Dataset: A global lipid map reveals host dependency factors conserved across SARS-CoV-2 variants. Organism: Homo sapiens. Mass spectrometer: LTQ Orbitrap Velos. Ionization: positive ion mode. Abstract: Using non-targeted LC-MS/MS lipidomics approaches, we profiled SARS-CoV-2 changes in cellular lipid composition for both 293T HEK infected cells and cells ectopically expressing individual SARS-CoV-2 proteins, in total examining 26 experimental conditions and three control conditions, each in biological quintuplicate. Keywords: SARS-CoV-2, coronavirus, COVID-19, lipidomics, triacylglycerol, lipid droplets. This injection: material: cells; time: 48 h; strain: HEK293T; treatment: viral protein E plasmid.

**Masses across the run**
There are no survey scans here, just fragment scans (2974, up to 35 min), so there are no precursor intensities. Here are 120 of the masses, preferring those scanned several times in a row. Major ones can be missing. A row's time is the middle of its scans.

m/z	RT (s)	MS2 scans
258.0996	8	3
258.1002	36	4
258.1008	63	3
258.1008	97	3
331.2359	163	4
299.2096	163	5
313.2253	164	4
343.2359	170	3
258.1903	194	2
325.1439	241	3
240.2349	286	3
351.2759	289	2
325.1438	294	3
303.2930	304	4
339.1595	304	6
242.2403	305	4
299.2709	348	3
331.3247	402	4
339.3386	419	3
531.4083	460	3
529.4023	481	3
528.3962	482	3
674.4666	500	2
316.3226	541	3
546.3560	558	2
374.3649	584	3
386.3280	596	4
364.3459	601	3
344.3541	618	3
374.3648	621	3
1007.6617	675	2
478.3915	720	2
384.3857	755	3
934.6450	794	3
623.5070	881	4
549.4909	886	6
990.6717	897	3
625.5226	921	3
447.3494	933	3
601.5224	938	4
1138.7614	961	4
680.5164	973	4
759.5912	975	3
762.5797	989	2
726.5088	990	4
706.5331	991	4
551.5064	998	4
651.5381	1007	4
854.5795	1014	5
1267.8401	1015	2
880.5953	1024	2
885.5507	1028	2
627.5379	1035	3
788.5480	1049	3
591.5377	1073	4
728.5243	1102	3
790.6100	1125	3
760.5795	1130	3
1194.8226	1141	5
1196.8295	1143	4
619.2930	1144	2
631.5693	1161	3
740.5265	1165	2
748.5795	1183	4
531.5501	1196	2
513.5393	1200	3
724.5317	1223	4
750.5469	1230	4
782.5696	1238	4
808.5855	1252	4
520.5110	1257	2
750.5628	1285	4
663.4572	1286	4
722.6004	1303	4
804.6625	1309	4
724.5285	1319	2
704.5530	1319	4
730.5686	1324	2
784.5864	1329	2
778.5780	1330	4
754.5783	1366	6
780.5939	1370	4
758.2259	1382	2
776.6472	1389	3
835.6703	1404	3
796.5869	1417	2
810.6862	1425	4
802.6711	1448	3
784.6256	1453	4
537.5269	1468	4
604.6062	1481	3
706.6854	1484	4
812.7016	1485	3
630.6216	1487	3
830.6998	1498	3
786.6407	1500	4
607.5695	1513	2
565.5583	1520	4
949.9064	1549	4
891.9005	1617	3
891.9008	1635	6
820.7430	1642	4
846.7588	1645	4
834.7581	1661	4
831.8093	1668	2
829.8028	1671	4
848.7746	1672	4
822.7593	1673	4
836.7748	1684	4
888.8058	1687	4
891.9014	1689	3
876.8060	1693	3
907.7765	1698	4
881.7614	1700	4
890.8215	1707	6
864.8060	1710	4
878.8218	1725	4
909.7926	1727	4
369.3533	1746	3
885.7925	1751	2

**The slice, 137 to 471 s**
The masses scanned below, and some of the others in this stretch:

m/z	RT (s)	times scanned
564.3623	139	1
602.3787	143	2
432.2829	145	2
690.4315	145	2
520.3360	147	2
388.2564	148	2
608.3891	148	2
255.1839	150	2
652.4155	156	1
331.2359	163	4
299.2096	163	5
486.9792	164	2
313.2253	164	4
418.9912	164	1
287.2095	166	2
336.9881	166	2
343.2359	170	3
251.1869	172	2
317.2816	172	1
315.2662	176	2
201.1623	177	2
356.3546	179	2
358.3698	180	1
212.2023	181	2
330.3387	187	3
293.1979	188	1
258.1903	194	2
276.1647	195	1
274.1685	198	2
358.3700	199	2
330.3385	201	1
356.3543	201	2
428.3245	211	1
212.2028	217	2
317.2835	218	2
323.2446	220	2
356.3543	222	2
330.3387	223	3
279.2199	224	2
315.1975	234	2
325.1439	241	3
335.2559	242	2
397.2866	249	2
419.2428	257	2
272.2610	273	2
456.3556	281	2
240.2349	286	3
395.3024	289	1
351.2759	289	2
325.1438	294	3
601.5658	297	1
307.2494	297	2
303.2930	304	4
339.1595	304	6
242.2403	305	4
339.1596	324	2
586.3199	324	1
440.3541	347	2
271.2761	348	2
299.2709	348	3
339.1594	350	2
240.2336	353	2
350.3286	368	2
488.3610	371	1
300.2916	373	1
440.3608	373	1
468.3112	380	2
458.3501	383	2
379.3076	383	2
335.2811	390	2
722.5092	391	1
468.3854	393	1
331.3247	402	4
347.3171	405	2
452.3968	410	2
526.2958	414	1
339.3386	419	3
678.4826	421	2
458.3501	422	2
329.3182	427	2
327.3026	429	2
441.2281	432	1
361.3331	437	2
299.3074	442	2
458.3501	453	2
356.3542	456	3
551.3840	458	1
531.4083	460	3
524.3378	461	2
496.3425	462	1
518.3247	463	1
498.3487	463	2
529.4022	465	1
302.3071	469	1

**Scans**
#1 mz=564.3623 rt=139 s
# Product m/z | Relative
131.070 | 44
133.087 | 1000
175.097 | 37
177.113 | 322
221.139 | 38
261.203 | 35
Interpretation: C24H50O13, seen as [M+NH4]+; assigned to dodecaethylene glycol, OCCOCCOCCOCCOCCOCCOCCOCCOCCOCCOCCOCCO. Likely class: Organooxygen compounds.
Candidates for C24H50O13 [M+NH4]+, with the chance of each: dodecaethylene glycol, OCCOCCOCCOCCOCCOCCOCCOCCOCCOCCOCCOCCO: 0.90 | other: 0.10

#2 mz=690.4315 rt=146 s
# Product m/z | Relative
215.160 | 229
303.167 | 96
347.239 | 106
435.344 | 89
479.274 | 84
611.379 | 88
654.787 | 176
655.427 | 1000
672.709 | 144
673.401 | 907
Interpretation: The ion is C31H64NO15+. This scan alone may not settle the call. Some main peaks are unassigned, so the spectrum may be mixed.

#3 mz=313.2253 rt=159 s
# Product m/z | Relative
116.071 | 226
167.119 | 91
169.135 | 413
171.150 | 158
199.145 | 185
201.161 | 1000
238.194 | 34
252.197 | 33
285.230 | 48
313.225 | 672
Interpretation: By mass alone: 171.150 C9H19N2O+, 169.135 C9H17N2O+, 167.119 C9H15N2O+, 116.071 C5H10NO2+. Formula candidates: C15H29N4O3+, score 0.64. If right, neutral C15H28N4O3, [M+H]+.

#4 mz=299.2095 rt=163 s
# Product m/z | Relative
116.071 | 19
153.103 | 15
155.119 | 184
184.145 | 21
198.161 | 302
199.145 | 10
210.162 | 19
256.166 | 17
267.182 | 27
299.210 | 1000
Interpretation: By mass alone: 155.119 C8H15N2O+, 116.071 C5H10NO2+. Formula candidates: C14H27N4O3+, score 0.71. If right, neutral C14H26N4O3, [M+H]+.

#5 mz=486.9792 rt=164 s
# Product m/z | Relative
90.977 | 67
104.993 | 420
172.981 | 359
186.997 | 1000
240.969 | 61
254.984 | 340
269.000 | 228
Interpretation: Probably not a sample metabolite as such: salt cluster ion, C10H12O10F3Na6+.

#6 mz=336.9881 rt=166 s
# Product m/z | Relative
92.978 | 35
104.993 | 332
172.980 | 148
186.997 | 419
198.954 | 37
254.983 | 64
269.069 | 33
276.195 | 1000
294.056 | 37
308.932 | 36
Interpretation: Reads as inorganic or metal-containing ion. This scan alone may not settle the call.

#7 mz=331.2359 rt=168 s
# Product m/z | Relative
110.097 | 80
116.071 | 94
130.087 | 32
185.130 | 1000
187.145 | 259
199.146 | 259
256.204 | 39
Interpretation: By mass alone: 116.071 C5H10NO2+, 110.097 C7H12N+. Formula candidates: C15H31N4O4+, score 0.84. If right, neutral C15H30N4O4, [M+H]+.

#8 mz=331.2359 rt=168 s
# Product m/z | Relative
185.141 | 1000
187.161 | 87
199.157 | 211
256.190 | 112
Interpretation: Formula candidates: C15H31N4O4+, score 0.46.

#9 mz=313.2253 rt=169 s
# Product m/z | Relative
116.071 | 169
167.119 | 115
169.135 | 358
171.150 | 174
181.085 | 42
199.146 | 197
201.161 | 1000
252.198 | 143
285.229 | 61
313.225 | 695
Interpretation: By mass alone: 171.150 C9H19N2O+, 169.135 C9H17N2O+, 167.119 C9H15N2O+, 116.071 C5H10NO2+. Formula candidates: C15H29N4O3+, score 0.24.

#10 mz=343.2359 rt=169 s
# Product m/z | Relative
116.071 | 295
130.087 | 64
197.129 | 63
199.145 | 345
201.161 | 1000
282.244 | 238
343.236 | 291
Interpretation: By mass alone: 130.087 C6H12NO2+, 116.071 C5H10NO2+. Formula candidates: C16H31N4O4+, score 0.58. If right, neutral C16H30N4O4, [M+H]+.

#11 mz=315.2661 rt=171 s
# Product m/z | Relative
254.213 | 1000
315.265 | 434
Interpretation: Tentative composition C17H35N2O3+.

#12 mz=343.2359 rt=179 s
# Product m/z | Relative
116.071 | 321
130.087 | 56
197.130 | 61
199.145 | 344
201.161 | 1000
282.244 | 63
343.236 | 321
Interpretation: By mass alone: 130.087 C6H12NO2+, 116.071 C5H10NO2+. Formula candidates: C16H31N4O4+, score 0.74. If right, neutral C16H30N4O4, [M+H]+.

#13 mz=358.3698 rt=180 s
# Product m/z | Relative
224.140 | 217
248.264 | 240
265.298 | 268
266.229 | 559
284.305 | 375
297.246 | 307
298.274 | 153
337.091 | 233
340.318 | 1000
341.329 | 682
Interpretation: Tentative composition C22H48NO2+. Some main peaks are unassigned, so the spectrum may be mixed.

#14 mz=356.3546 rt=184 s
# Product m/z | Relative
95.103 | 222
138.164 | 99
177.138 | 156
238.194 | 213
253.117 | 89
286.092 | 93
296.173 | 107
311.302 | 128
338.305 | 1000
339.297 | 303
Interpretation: Tentative composition C22H46NO2+. Some main peaks are unassigned, so the spectrum may be mixed.

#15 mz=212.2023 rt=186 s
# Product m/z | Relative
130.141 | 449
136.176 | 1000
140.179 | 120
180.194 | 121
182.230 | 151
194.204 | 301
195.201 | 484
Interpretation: Tentative composition C13H26NO+. This scan alone may not settle the call. Some main peaks are unassigned, so the spectrum may be mixed.

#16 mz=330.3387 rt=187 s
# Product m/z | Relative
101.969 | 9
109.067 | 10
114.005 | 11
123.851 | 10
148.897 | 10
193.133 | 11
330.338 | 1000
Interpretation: Tentative composition C20H44NO2+.

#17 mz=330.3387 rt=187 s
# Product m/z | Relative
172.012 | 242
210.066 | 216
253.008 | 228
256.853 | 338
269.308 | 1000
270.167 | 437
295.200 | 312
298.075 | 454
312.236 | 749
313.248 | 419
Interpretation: Tentative composition C20H44NO2+. Some main peaks are unassigned, so the spectrum may be mixed.

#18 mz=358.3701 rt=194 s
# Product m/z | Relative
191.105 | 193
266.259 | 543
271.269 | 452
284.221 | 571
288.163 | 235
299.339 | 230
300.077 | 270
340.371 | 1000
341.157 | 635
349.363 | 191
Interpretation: Tentative composition C22H48NO2+. Some main peaks are unassigned, so the spectrum may be mixed.

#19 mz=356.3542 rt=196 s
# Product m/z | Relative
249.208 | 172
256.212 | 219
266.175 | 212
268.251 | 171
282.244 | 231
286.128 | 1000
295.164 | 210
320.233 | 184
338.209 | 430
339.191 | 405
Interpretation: Tentative composition C22H46NO2+. Some main peaks are unassigned, so the spectrum may be mixed.

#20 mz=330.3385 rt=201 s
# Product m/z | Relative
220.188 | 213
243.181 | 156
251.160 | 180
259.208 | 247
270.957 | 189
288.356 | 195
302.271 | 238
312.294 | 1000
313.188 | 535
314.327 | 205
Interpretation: Tentative composition C20H44NO2+. Some main peaks are unassigned, so the spectrum may be mixed.

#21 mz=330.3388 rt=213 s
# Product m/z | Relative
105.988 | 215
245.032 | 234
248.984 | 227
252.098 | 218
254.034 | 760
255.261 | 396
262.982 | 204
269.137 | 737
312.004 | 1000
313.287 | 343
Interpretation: Tentative composition C20H44NO2+. Some main peaks are unassigned, so the spectrum may be mixed.

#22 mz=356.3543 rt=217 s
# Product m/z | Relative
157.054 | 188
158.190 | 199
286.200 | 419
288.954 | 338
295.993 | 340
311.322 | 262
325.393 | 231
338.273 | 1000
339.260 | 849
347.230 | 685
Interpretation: Tentative composition C22H46NO2+. Some main peaks are unassigned, so the spectrum may be mixed.

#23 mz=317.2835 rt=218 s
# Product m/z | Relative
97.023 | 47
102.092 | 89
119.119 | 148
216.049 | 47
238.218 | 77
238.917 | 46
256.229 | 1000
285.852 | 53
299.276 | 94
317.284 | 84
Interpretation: By mass alone: 102.092 C5H12NO+.

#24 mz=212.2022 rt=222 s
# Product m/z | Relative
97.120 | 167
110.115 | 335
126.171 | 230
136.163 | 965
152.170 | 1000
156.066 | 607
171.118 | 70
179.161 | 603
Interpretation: Tentative composition C13H26NO+. Some main peaks are unassigned, so the spectrum may be mixed.

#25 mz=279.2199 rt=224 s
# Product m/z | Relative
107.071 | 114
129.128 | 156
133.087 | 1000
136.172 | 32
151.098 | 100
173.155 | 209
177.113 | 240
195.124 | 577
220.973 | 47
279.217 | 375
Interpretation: By mass alone: 151.098 C6H15O4+, 129.128 C8H17O+.

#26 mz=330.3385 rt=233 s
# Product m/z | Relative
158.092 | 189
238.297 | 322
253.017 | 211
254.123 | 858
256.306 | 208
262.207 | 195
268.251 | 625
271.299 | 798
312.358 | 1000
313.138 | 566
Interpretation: Tentative composition C20H44NO2+. Some main peaks are unassigned, so the spectrum may be mixed.

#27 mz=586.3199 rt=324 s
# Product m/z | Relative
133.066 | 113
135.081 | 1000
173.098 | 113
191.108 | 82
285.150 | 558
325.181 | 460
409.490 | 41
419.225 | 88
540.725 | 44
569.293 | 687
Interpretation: The ion is C36H44NO6+.

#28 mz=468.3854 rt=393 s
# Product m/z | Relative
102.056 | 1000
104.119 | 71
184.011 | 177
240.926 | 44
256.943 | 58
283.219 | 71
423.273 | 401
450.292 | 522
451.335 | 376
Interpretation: By mass alone: 104.119 C4H14N3+, 102.056 C4H8NO2+.

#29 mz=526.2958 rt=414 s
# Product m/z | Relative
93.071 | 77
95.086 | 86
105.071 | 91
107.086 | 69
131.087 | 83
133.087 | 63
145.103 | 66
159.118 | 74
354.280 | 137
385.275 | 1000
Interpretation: lysophosphatidylethanolamine; LPE 22:6; C27H44NO7P; [M+H]+. Double-bond position and branching are not determined.

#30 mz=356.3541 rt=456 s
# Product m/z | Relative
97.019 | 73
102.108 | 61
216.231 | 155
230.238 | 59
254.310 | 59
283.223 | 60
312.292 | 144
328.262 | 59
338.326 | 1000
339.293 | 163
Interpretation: Tentative composition C22H46NO2+. Some main peaks are unassigned, so the spectrum may be mixed.

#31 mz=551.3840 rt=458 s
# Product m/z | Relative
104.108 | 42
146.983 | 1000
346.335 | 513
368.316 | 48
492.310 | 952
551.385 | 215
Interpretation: Neutral losses: C3H9N to 492.310. Tentative composition C32H52N2NaO4+. This ion alone may not settle the call.

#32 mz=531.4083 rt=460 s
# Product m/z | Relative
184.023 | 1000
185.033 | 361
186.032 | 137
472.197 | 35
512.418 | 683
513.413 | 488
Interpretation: Tentative composition C32H53N2O4+. The selected precursor is its M+2 isotope peak.

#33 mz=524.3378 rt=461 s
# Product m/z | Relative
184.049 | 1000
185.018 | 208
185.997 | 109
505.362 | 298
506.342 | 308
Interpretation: The ion is C25H51NO8P+. This scan alone may not settle the call.

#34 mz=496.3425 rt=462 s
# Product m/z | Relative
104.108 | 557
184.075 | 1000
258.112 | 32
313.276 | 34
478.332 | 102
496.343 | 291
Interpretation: Lipid: LPC 16:0 (C24H50NO7P, [M+H]+).

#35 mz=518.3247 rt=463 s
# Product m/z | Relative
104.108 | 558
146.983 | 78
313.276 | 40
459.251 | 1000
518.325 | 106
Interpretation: Elutes with scan 34, and together they fit one molecule, C24H50NO7P, as [M+H]+ there and [M+Na]+ here. Neutral losses: C3H9N to 459.251. Likely the lipid LPC 16:0 (C24H50NO7P, [M+Na]+).

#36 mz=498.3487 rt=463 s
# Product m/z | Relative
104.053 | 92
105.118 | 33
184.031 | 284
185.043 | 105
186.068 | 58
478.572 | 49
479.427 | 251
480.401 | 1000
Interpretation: Tentative composition C24H51NO7P+. The selected precursor is its M+2 isotope peak.

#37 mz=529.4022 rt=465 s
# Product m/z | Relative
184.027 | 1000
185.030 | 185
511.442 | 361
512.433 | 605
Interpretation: Tentative composition C32H53N2O4+. Some main peaks are unassigned, so the spectrum may be mixed.

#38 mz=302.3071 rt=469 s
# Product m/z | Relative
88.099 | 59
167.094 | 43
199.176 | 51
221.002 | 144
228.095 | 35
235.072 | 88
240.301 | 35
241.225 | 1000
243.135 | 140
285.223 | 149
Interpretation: Tentative composition C18H40NO2+. Some main peaks are unassigned, so the spectrum may be mixed.

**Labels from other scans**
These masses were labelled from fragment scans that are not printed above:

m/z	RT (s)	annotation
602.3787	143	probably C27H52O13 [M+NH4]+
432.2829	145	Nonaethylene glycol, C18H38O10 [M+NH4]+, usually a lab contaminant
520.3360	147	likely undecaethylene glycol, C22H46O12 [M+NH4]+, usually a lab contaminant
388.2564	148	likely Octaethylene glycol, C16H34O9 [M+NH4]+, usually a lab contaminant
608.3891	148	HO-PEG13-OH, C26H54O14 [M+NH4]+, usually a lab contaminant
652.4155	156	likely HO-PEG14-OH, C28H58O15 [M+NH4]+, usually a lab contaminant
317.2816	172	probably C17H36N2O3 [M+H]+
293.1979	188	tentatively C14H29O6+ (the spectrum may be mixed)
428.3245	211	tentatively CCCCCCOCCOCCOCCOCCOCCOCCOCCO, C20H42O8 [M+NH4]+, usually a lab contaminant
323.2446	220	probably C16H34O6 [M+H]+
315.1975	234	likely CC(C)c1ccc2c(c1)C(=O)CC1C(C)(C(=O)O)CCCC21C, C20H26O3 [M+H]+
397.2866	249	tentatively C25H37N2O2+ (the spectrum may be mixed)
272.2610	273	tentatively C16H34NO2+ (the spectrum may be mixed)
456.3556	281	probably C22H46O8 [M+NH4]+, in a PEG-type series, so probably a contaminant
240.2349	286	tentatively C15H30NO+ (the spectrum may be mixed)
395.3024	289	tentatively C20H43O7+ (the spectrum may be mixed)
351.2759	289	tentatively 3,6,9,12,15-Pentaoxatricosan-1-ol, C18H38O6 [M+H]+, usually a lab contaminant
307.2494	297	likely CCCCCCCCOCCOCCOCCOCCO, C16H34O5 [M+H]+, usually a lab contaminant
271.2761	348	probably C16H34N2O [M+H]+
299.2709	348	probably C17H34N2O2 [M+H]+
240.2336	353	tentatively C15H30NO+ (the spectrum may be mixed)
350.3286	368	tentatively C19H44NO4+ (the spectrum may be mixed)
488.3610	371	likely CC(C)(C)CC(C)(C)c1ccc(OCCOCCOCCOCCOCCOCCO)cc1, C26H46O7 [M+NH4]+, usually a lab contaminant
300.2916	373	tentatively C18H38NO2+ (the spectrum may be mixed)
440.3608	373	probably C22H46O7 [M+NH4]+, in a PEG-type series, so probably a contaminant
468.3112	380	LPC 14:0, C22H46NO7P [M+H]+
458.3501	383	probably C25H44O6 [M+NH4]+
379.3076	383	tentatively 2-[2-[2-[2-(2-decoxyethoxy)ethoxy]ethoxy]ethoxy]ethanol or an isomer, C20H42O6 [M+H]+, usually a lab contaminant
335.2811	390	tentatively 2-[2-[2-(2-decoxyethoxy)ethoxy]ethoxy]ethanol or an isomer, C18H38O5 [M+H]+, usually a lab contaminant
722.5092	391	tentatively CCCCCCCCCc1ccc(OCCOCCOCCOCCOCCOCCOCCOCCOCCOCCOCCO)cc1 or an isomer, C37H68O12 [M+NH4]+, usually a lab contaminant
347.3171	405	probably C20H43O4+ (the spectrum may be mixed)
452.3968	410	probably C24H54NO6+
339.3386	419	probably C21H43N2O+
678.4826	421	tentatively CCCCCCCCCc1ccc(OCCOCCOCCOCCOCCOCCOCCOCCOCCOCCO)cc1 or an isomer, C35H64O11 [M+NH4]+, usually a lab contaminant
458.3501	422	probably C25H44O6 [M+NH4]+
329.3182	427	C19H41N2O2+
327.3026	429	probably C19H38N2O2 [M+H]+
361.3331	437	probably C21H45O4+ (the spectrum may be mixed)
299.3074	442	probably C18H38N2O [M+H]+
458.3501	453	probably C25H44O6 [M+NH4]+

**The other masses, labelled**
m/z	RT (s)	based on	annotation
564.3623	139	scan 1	dodecaethylene glycol, C24H50O13 [M+NH4]+, usually a lab contaminant
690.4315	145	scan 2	probably C31H64NO15+ (the spectrum may be mixed)
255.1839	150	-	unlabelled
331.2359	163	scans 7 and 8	unlabelled
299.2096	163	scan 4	unlabelled
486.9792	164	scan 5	probably a salt cluster ion
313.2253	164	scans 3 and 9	unlabelled
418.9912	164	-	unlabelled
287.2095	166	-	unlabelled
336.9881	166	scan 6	probably an inorganic or metal-containing ion
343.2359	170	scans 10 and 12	unlabelled
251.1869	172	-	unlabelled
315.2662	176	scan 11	tentatively C17H35N2O3+
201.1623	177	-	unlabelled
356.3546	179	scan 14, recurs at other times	tentatively C22H46NO2+ (the spectrum may be mixed) (perhaps background, or a peak's tail)
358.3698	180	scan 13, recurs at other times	tentatively C22H48NO2+ (the spectrum may be mixed) (perhaps background, or a peak's tail)
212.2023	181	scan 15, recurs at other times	tentatively C13H26NO+ (the spectrum may be mixed) (perhaps background, or a peak's tail)
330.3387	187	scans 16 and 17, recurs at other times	tentatively C20H44NO2+ (perhaps background, or a peak's tail)
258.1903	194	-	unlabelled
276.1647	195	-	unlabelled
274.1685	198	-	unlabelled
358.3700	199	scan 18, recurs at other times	tentatively C22H48NO2+ (the spectrum may be mixed) (perhaps background, or a peak's tail)
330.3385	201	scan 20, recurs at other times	tentatively C20H44NO2+ (the spectrum may be mixed) (perhaps background, or a peak's tail)
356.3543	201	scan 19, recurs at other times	tentatively C22H46NO2+ (the spectrum may be mixed) (perhaps background, or a peak's tail)
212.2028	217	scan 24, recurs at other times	tentatively C13H26NO+ (the spectrum may be mixed) (perhaps background, or a peak's tail)
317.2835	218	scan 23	unlabelled
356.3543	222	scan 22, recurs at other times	tentatively C22H46NO2+ (the spectrum may be mixed) (perhaps background, or a peak's tail)
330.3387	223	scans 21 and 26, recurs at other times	tentatively C20H44NO2+ (the spectrum may be mixed) (perhaps background, or a peak's tail)
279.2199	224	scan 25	unlabelled
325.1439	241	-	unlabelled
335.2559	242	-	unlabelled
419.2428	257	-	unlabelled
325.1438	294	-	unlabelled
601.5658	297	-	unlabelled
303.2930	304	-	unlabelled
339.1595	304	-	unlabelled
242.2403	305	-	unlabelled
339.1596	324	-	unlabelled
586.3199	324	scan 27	C36H44NO6+
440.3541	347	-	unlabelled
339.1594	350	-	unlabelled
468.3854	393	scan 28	unlabelled
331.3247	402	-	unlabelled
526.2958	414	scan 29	LPE 22:6, C27H44NO7P [M+H]+
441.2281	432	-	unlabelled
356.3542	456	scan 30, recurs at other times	tentatively C22H46NO2+ (the spectrum may be mixed) (perhaps background, or a peak's tail)
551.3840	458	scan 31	tentatively C32H52N2NaO4+
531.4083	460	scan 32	perhaps an isotope peak of C32H53N2O4+
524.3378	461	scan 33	probably C25H51NO8P+
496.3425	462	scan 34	LPC 16:0, C24H50NO7P [M+H]+
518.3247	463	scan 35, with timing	probably [M+Na]+ of the molecule that gives 496.3425 (LPC 16:0)
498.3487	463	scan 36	perhaps an isotope peak of C24H51NO7P+
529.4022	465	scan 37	tentatively C32H53N2O4+ (the spectrum may be mixed)
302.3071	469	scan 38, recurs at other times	tentatively C18H40NO2+ (the spectrum may be mixed) (perhaps background, or a peak's tail)

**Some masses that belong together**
- At 462 s, 2 masses probably come from one molecule, LPC 16:0 (C24H50NO7P): 496.3425 [M+H]+ and 518.3247 [M+Na]+.